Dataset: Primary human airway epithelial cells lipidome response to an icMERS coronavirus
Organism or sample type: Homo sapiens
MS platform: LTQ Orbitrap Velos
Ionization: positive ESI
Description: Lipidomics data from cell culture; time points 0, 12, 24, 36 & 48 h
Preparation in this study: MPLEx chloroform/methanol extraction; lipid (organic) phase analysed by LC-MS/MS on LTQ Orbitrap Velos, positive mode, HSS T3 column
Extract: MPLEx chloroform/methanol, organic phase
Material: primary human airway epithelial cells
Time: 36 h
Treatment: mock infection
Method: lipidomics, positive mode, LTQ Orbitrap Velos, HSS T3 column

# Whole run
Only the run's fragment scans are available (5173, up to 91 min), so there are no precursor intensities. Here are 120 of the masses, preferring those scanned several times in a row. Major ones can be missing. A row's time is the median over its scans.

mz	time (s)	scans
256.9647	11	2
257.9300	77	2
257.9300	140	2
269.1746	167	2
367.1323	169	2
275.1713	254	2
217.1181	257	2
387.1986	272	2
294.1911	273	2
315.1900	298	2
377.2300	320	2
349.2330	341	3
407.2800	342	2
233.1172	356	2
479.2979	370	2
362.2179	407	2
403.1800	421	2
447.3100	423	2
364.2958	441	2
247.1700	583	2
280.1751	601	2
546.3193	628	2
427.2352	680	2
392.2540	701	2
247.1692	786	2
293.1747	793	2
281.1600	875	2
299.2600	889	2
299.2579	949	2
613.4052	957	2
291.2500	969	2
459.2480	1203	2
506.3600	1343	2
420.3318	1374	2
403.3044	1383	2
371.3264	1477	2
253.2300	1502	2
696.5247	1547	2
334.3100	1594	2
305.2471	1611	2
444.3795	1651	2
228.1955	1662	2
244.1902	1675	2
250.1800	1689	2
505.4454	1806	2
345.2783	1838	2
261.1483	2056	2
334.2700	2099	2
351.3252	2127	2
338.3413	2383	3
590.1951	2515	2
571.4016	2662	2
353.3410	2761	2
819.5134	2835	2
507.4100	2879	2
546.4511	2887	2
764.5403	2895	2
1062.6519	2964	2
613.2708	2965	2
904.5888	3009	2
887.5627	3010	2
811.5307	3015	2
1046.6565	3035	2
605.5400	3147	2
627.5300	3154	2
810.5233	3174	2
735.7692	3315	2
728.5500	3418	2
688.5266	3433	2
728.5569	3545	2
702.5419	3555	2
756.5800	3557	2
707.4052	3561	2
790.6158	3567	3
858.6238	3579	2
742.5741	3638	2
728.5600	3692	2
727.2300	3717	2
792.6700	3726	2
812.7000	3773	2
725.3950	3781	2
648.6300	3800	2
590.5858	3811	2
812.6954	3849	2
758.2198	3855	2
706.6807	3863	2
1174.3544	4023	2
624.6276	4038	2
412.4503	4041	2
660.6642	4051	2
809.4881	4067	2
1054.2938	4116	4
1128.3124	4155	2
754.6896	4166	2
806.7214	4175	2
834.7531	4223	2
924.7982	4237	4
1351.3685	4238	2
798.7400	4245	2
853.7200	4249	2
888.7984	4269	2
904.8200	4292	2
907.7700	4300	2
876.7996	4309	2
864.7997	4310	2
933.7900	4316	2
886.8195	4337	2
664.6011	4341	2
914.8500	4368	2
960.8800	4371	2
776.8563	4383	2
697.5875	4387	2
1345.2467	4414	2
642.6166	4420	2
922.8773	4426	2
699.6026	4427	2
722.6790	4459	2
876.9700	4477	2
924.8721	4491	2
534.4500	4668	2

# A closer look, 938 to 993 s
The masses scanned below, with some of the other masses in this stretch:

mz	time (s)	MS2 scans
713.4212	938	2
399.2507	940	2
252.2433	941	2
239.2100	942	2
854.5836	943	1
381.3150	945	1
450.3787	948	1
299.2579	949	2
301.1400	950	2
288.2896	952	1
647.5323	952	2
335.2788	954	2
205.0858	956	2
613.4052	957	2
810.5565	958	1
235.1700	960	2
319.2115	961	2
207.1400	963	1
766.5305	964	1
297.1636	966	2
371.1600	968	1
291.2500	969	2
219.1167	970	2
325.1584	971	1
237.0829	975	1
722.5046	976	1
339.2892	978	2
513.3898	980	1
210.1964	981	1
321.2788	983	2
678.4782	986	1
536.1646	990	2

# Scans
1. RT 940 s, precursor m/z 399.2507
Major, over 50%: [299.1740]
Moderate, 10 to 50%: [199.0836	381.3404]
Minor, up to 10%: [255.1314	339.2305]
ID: Ion formula C18H40O7P+; adduct and structure open. This scan alone may not settle the call. Some main peaks are unassigned, so the spectrum may be mixed.

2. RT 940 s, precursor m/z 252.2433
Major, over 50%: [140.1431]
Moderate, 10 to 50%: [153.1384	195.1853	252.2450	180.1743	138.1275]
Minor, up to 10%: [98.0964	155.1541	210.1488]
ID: Ion C15H30N3+, likely [M+H]+ of C15H29N3; structure open. (p = 0.98).
Annotated peaks: 98.0964 C6H12N+; 138.1275 C9H16N+; 140.1431 C9H18N+; 153.1384 C9H17N2+ loss of C6H13N; 155.1541 C9H19N2+ loss of C6H11N; 180.1743 C12H22N+ loss of C3H8N2; 195.1853 C12H23N2+ loss of C3H7N; 252.2450 C15H30N3+ (precursor)

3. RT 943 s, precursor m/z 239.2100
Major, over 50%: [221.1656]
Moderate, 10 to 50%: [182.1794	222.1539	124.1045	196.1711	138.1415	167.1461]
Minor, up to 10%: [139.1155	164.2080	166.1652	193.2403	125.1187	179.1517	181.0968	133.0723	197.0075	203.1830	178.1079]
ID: Ion formula C14H27N2O+; adduct and structure open. This scan alone may not settle the call. Some main peaks are unassigned, so the spectrum may be mixed.

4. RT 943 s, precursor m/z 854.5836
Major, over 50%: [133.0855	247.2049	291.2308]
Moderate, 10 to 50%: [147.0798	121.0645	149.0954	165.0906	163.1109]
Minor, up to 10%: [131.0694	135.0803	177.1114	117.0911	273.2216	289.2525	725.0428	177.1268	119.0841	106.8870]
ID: [M+NH4]+ of C43H80O15; a weak lead is CCCCCCCCCc1ccc(OCCOCCOCCOCCOCCOCCOCCOCCOCCOCCOCCOCCOCCOCCO)cc1 or something close to it. (p = 0.51).
Ranked candidates for C43H80O15 [M+NH4]+: CCCCCCCCCc1ccc(OCCOCCOCCOCCOCCOCCOCCOCCOCCOCCOCCOCCOCCOCCO)cc1: 0.20; CCC(C)CCC(CC)c1ccc(OCCOCCOCCOCCOCCOCCOCCOCCOCCOCCOCCOCCOCCOCCO)cc1: 0.04; CCCCCCC(C)(C)c1ccc(OCCOCCOCCOCCOCCOCCOCCOCCOCCOCCOCCOCCOCCOCCO)cc1: 0.03; something else: 0.73
Annotated peaks: 117.0911 C6H13O2+; 121.0645 C8H9O+; 131.0694 C6H11O3+; 133.0855 C6H13O3+; 135.0803 C9H11O+; 147.0798 C10H11O+; 149.0954 C10H13O+; 163.1109 C11H15O+; 165.0906 C10H13O2+; 177.1114 C8H17O4+; 247.2049 C17H27O+; 273.2216 C19H29O+; 289.2525 C20H33O+; 291.2308 C19H31O2+

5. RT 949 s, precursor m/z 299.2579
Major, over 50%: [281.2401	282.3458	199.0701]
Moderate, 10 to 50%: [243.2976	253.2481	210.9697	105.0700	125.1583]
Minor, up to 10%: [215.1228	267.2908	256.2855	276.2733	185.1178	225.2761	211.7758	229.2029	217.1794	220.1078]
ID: Ion formula probably C18H35O3+. Some main peaks are unassigned, so the spectrum may be mixed.

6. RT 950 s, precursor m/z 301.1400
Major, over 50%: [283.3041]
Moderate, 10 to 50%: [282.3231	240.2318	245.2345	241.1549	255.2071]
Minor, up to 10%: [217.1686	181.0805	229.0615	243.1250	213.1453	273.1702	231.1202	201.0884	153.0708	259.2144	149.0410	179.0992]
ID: Ion formula C16H22NaO4+; adduct and structure open. Another ion of the same compound would help confirm this. Some main peaks are unassigned, so the spectrum may be mixed.

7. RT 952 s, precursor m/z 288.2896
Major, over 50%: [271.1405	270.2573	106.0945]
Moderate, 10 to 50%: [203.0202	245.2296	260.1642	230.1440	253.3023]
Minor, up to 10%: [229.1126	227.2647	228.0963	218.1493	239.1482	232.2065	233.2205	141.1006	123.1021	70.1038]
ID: Ion formula probably C17H38NO2+. Some main peaks are unassigned, so the spectrum may be mixed.

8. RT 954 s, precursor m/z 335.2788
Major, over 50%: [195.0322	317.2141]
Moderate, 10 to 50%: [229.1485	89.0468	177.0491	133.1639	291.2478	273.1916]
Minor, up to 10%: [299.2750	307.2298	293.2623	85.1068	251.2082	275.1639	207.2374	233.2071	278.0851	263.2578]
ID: Ion formula C18H39O5+; adduct and structure open. This scan alone may not settle the call. Some main peaks are unassigned, so the spectrum may be mixed.

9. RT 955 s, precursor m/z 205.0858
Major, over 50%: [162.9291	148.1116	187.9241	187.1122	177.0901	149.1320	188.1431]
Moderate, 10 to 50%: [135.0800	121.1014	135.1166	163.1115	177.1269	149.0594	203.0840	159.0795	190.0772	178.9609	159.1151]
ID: Ion formula probably C12H13O3+. This scan alone may not settle the call.

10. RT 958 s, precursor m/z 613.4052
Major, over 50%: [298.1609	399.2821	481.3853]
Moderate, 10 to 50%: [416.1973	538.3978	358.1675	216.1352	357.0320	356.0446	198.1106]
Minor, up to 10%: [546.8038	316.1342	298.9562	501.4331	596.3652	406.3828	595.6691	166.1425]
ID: Ion C32H57N2O9+, likely [M+H]+ of C32H56N2O9; structure open. This scan alone may not settle the call. (p = 0.72).
Annotated peaks: 316.1342 C21H18NO2+; 538.3978 C30H54N2O6+•

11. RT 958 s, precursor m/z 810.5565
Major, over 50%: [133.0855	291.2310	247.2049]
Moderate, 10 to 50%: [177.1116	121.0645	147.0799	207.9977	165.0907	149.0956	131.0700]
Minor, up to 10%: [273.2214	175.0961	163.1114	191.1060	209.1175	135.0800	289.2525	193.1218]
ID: [M+NH4]+ of C41H76O14; a weak lead is CCCCCCCCCc1ccc(OCCOCCOCCOCCOCCOCCOCCOCCOCCOCCOCCOCCOCCO)cc1 or something close to it. (p = 0.52). Likely class: Phenol ethers.
Ranked candidates for C41H76O14 [M+NH4]+: CCCCCCCCCc1ccc(OCCOCCOCCOCCOCCOCCOCCOCCOCCOCCOCCOCCOCCO)cc1: 0.38; CCC(C)CCC(CC)c1ccc(OCCOCCOCCOCCOCCOCCOCCOCCOCCOCCOCCOCCOCCO)cc1: 0.06; CCCCCCC(C)(C)c1ccc(OCCOCCOCCOCCOCCOCCOCCOCCOCCOCCOCCOCCOCCO)cc1: 0.05; CCCCCC(C)(CC)c1ccc(OCCOCCOCCOCCOCCOCCOCCOCCOCCOCCOCCOCCOCCO)cc1: 0.04; something else: 0.47
Annotated peaks: 121.0645 C8H9O+; 131.0700 C6H11O3+; 133.0855 C6H13O3+; 135.0800 C9H11O+; 147.0799 C10H11O+; 149.0956 C10H13O+; 163.1114 C11H15O+; 165.0907 C10H13O2+; 175.0961 C8H15O4+; 177.1116 C8H17O4+; 191.1060 C12H15O2+; 209.1175 C12H17O3+; 247.2049 C17H27O+; 273.2214 C19H29O+; 289.2525 C20H33O+; 291.2310 C19H31O2+

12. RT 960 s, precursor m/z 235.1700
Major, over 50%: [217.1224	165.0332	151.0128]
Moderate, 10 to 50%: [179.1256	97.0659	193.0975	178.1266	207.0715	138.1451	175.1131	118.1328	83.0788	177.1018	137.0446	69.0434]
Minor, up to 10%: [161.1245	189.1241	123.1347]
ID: Ion formula C15H23O2+; adduct and structure open. This scan alone may not settle the call. Some main peaks are unassigned, so the spectrum may be mixed.

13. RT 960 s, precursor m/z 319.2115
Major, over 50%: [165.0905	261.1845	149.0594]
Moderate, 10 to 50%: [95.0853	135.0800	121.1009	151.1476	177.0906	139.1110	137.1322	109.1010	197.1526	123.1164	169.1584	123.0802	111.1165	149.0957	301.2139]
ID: Small ions: 169.1584 C11H21O+, 151.1476 C11H19+, 137.1322 C10H17+, 123.1164 C9H15+, 111.1165 C8H15+, 109.1010 C8H13+, 95.0853 C7H11+. Ranked ion formulas (unconfirmed): C17H27N4O2+, score 0.26.

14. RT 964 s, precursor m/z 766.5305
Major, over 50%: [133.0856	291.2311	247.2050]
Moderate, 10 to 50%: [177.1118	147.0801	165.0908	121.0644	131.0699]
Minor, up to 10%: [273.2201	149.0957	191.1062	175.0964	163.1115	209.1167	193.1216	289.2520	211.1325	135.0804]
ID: [M+NH4]+ of C39H72O13; a weak lead is CCCCCCCCCc1ccc(OCCOCCOCCOCCOCCOCCOCCOCCOCCOCCOCCOCCO)cc1 or something close to it. (p = 0.53). Likely class: Phenol ethers.
Ranked candidates for C39H72O13 [M+NH4]+: CCCCCCCCCc1ccc(OCCOCCOCCOCCOCCOCCOCCOCCOCCOCCOCCOCCO)cc1: 0.28; CCC(C)CCC(CC)c1ccc(OCCOCCOCCOCCOCCOCCOCCOCCOCCOCCOCCOCCO)cc1: 0.04; CCCCCCC(C)(C)c1ccc(OCCOCCOCCOCCOCCOCCOCCOCCOCCOCCOCCOCCO)cc1: 0.03; something else: 0.65
Annotated peaks: 121.0644 C8H9O+; 131.0699 C6H11O3+; 133.0856 C6H13O3+; 147.0801 C10H11O+; 149.0957 C10H13O+; 163.1115 C11H15O+; 165.0908 C10H13O2+; 175.0964 C8H15O4+; 177.1118 C8H17O4+; 191.1062 C12H15O2+; 193.1216 C12H17O2+; 209.1167 C12H17O3+; 247.2050 C17H27O+; 273.2201 C19H29O+; 291.2311 C19H31O2+

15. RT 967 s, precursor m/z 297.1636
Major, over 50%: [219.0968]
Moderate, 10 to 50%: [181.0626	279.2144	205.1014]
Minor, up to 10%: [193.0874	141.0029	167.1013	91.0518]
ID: Ion formula C23H21+; adduct and structure open. This scan alone may not settle the call. Some main peaks are unassigned, so the spectrum may be mixed.

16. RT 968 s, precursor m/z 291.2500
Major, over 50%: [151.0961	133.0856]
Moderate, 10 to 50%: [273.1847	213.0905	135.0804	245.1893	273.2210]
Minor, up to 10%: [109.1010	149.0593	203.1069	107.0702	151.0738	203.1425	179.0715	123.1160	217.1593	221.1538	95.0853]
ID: Unassigned.

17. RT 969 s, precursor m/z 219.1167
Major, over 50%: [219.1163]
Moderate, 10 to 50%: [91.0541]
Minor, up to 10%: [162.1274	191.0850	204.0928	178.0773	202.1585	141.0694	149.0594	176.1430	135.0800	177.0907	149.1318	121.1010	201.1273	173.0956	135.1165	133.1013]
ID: Ion formula probably C17H15+. (p = 0.51).
Ranked candidates for C17H16O [M+H-H2O]+: OCC12CCC(c3ccccc31)c1ccccc12: 0.16; 2-benzhydrylidenecyclobutan-1-ol, OC1CCC1=C(c1ccccc1)c1ccccc1: 0.04; OCC1CC2c3ccccc3C1c1ccccc12: 0.03; something else: 0.77
Annotated peaks: 91.0541 C7H7+; 141.0694 C11H9+ loss of C6H6; 178.0773 C14H10+•; 191.0850 C15H11+ loss of C2H4; 204.0928 C16H12+•; 219.1163 C17H15+ (precursor)

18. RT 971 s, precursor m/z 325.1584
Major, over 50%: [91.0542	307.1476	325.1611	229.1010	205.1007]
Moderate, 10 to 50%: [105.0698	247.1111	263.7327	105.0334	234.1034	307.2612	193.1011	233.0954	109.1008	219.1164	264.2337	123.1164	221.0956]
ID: Ion formula probably C24H21O+. (p = 0.78).
Annotated peaks: 91.0542 C7H7+; 105.0334 C7H5O+; 105.0698 C8H9+; 109.1008 C8H13+; 193.1011 C15H13+; 205.1007 C16H13+; 219.1164 C17H15+; 221.0956 C16H13O+; 229.1010 C18H13+ loss of C6H8O; 233.0954 C17H13O+ loss of C7H8; 234.1034 C17H14O+•; 247.1111 C18H15O+ loss of C6H6; 307.1476 C24H19+ loss of H2O; 325.1611 C24H21O+ (precursor)

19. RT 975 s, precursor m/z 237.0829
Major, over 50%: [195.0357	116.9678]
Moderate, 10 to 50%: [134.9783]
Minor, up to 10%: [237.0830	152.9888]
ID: Likely inorganic or metal-containing ion. (p = 0.93)

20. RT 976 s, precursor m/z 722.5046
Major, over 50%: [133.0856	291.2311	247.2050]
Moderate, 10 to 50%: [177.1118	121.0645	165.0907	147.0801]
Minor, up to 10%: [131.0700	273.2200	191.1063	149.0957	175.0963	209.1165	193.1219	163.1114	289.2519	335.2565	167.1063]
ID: [M+NH4]+ of C37H68O12; a weak lead is CCCCCCCCCc1ccc(OCCOCCOCCOCCOCCOCCOCCOCCOCCOCCOCCO)cc1 or something close to it. (p = 0.53). Likely class: Phenol ethers.
Ranked candidates for C37H68O12 [M+NH4]+: CCCCCCCCCc1ccc(OCCOCCOCCOCCOCCOCCOCCOCCOCCOCCOCCO)cc1: 0.39; CCCCCCC(C)(C)c1ccc(OCCOCCOCCOCCOCCOCCOCCOCCOCCOCCOCCO)cc1: 0.05; CCC(C)CCC(CC)c1ccc(OCCOCCOCCOCCOCCOCCOCCOCCOCCOCCOCCO)cc1: 0.05; CCCCCC(C)(CC)c1ccc(OCCOCCOCCOCCOCCOCCOCCOCCOCCOCCOCCO)cc1: 0.04; something else: 0.47
Annotated peaks: 121.0645 C8H9O+; 131.0700 C6H11O3+; 133.0856 C6H13O3+; 147.0801 C10H11O+; 149.0957 C10H13O+; 163.1114 C11H15O+; 165.0907 C10H13O2+; 175.0963 C8H15O4+; 177.1118 C8H17O4+; 191.1063 C12H15O2+; 193.1219 C12H17O2+; 209.1165 C12H17O3+; 247.2050 C17H27O+; 273.2200 C19H29O+; 291.2311 C19H31O2+

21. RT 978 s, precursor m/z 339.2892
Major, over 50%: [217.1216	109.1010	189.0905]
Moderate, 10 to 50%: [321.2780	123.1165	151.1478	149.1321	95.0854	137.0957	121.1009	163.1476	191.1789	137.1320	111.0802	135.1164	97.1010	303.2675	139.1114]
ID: Ion formula C21H39O3+; adduct and structure open. (p = 0.99).
Annotated peaks: 95.0854 C7H11+; 97.1010 C7H13+; 109.1010 C8H13+; 111.0802 C7H11O+; 121.1009 C9H13+; 123.1165 C9H15+; 135.1164 C10H15+; 137.0957 C9H13O+; 137.1320 C10H17+; 139.1114 C9H15O+; 149.1321 C11H17+; 151.1478 C11H19+; 163.1476 C12H19+; 191.1789 C14H23+; 303.2675 C21H35O+ loss of 2 H2O; 321.2780 C21H37O2+ loss of H2O

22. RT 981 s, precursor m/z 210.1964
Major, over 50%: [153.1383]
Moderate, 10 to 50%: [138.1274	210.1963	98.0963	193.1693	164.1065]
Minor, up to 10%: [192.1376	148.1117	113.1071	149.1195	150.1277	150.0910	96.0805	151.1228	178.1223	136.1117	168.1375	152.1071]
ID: Ion C12H24N3+, likely [M+H]+ of C12H23N3; structure open. (p = 0.85).
Annotated peaks: 98.0963 C6H12N+; 113.1071 C6H13N2+ loss of C6H11N; 138.1274 C9H16N+ loss of C3H8N2; 150.1277 C10H16N+ loss of C2H8N2; 153.1383 C9H17N2+ loss of C3H7N; 193.1693 C12H21N2+ loss of NH3; 210.1963 C12H24N3+ (precursor)

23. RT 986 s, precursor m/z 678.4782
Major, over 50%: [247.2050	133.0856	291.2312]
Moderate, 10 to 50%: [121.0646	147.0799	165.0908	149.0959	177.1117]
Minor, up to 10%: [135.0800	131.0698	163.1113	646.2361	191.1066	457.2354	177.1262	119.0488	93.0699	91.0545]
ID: [M+NH4]+ of C35H64O11; a weak lead is CCCCCCCCCc1ccc(OCCOCCOCCOCCOCCOCCOCCOCCOCCOCCO)cc1 or something close to it. (p = 0.52). Likely class: Phenol ethers.
Ranked candidates for C35H64O11 [M+NH4]+: CCCCCCCCCc1ccc(OCCOCCOCCOCCOCCOCCOCCOCCOCCOCCO)cc1: 0.30; CC(C)CC(C)CC(C)c1ccc(OCCOCCOCCOCCOCCOCCOCCOCCOCCOCCO)cc1: 0.06; CCC(C)CCC(CC)c1ccc(OCCOCCOCCOCCOCCOCCOCCOCCOCCOCCO)cc1: 0.06; CCCCCCC(C)(C)c1ccc(OCCOCCOCCOCCOCCOCCOCCOCCOCCOCCO)cc1: 0.04; CC(C)CCCCCCc1ccc(OCCOCCOCCOCCOCCOCCOCCOCCOCCOCCO)cc1: 0.03; something else: 0.51
Annotated peaks: 121.0646 C8H9O+; 131.0698 C6H11O3+; 133.0856 C6H13O3+; 135.0800 C9H11O+; 147.0799 C10H11O+; 149.0959 C10H13O+; 163.1113 C11H15O+; 165.0908 C10H13O2+; 177.1117 C8H17O4+; 177.1262 C12H17O+; 191.1066 C12H15O2+; 247.2050 C17H27O+; 291.2312 C19H31O2+

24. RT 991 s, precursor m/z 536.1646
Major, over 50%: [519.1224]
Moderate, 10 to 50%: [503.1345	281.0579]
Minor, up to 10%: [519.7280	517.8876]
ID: Likely siloxane background ion. This scan alone may not settle the call. (p = 0.93)

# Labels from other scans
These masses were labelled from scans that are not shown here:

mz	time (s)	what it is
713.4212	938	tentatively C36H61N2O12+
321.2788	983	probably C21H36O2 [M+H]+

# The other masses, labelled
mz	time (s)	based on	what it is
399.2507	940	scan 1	probably C18H40O7P+ (the spectrum may be mixed)
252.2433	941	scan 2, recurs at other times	probably C15H29N3 [M+H]+ (perhaps background, or a peak's tail)
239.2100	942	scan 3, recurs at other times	probably C14H27N2O+ (the spectrum may be mixed) (perhaps background, or a peak's tail)
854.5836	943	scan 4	tentatively CCCCCCCCCc1ccc(OCCOCCOCCOCCOCCOCCOCCOCCOCCOCCOCCOCCOCCOCCO)cc1 or an isomer, C43H80O15 [M+NH4]+, usually a lab contaminant
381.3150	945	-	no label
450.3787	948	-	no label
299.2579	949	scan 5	tentatively C18H35O3+ (the spectrum may be mixed)
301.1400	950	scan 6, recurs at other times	probably C16H22NaO4+ (the spectrum may be mixed) (perhaps background, or a peak's tail)
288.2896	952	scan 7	tentatively C17H38NO2+ (the spectrum may be mixed)
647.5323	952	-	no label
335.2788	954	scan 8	probably C18H39O5+ (the spectrum may be mixed)
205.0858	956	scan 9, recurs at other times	tentatively C12H13O3+ (perhaps background, or a peak's tail)
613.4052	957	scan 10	probably C32H56N2O9 [M+H]+
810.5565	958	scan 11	tentatively CCCCCCCCCc1ccc(OCCOCCOCCOCCOCCOCCOCCOCCOCCOCCOCCOCCOCCO)cc1 or an isomer, C41H76O14 [M+NH4]+, usually a lab contaminant
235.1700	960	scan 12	probably C15H23O2+ (the spectrum may be mixed)
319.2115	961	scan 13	no label
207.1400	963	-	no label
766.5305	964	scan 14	tentatively CCCCCCCCCc1ccc(OCCOCCOCCOCCOCCOCCOCCOCCOCCOCCOCCOCCO)cc1 or an isomer, C39H72O13 [M+NH4]+, usually a lab contaminant
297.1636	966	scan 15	probably C23H21+ (the spectrum may be mixed)
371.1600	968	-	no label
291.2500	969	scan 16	no label
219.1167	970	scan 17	tentatively C17H15+
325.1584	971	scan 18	tentatively C24H21O+
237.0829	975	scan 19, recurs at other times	probably an inorganic or metal-containing ion (perhaps background, or a peak's tail)
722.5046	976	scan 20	tentatively CCCCCCCCCc1ccc(OCCOCCOCCOCCOCCOCCOCCOCCOCCOCCOCCO)cc1 or an isomer, C37H68O12 [M+NH4]+, usually a lab contaminant
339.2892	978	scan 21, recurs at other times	C21H39O3+ (perhaps background, or a peak's tail)
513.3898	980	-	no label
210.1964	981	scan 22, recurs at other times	probably C12H23N3 [M+H]+ (perhaps background, or a peak's tail)
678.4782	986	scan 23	tentatively CCCCCCCCCc1ccc(OCCOCCOCCOCCOCCOCCOCCOCCOCCOCCO)cc1 or an isomer, C35H64O11 [M+NH4]+, usually a lab contaminant
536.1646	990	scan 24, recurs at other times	probably a siloxane background ion (perhaps background, or a peak's tail)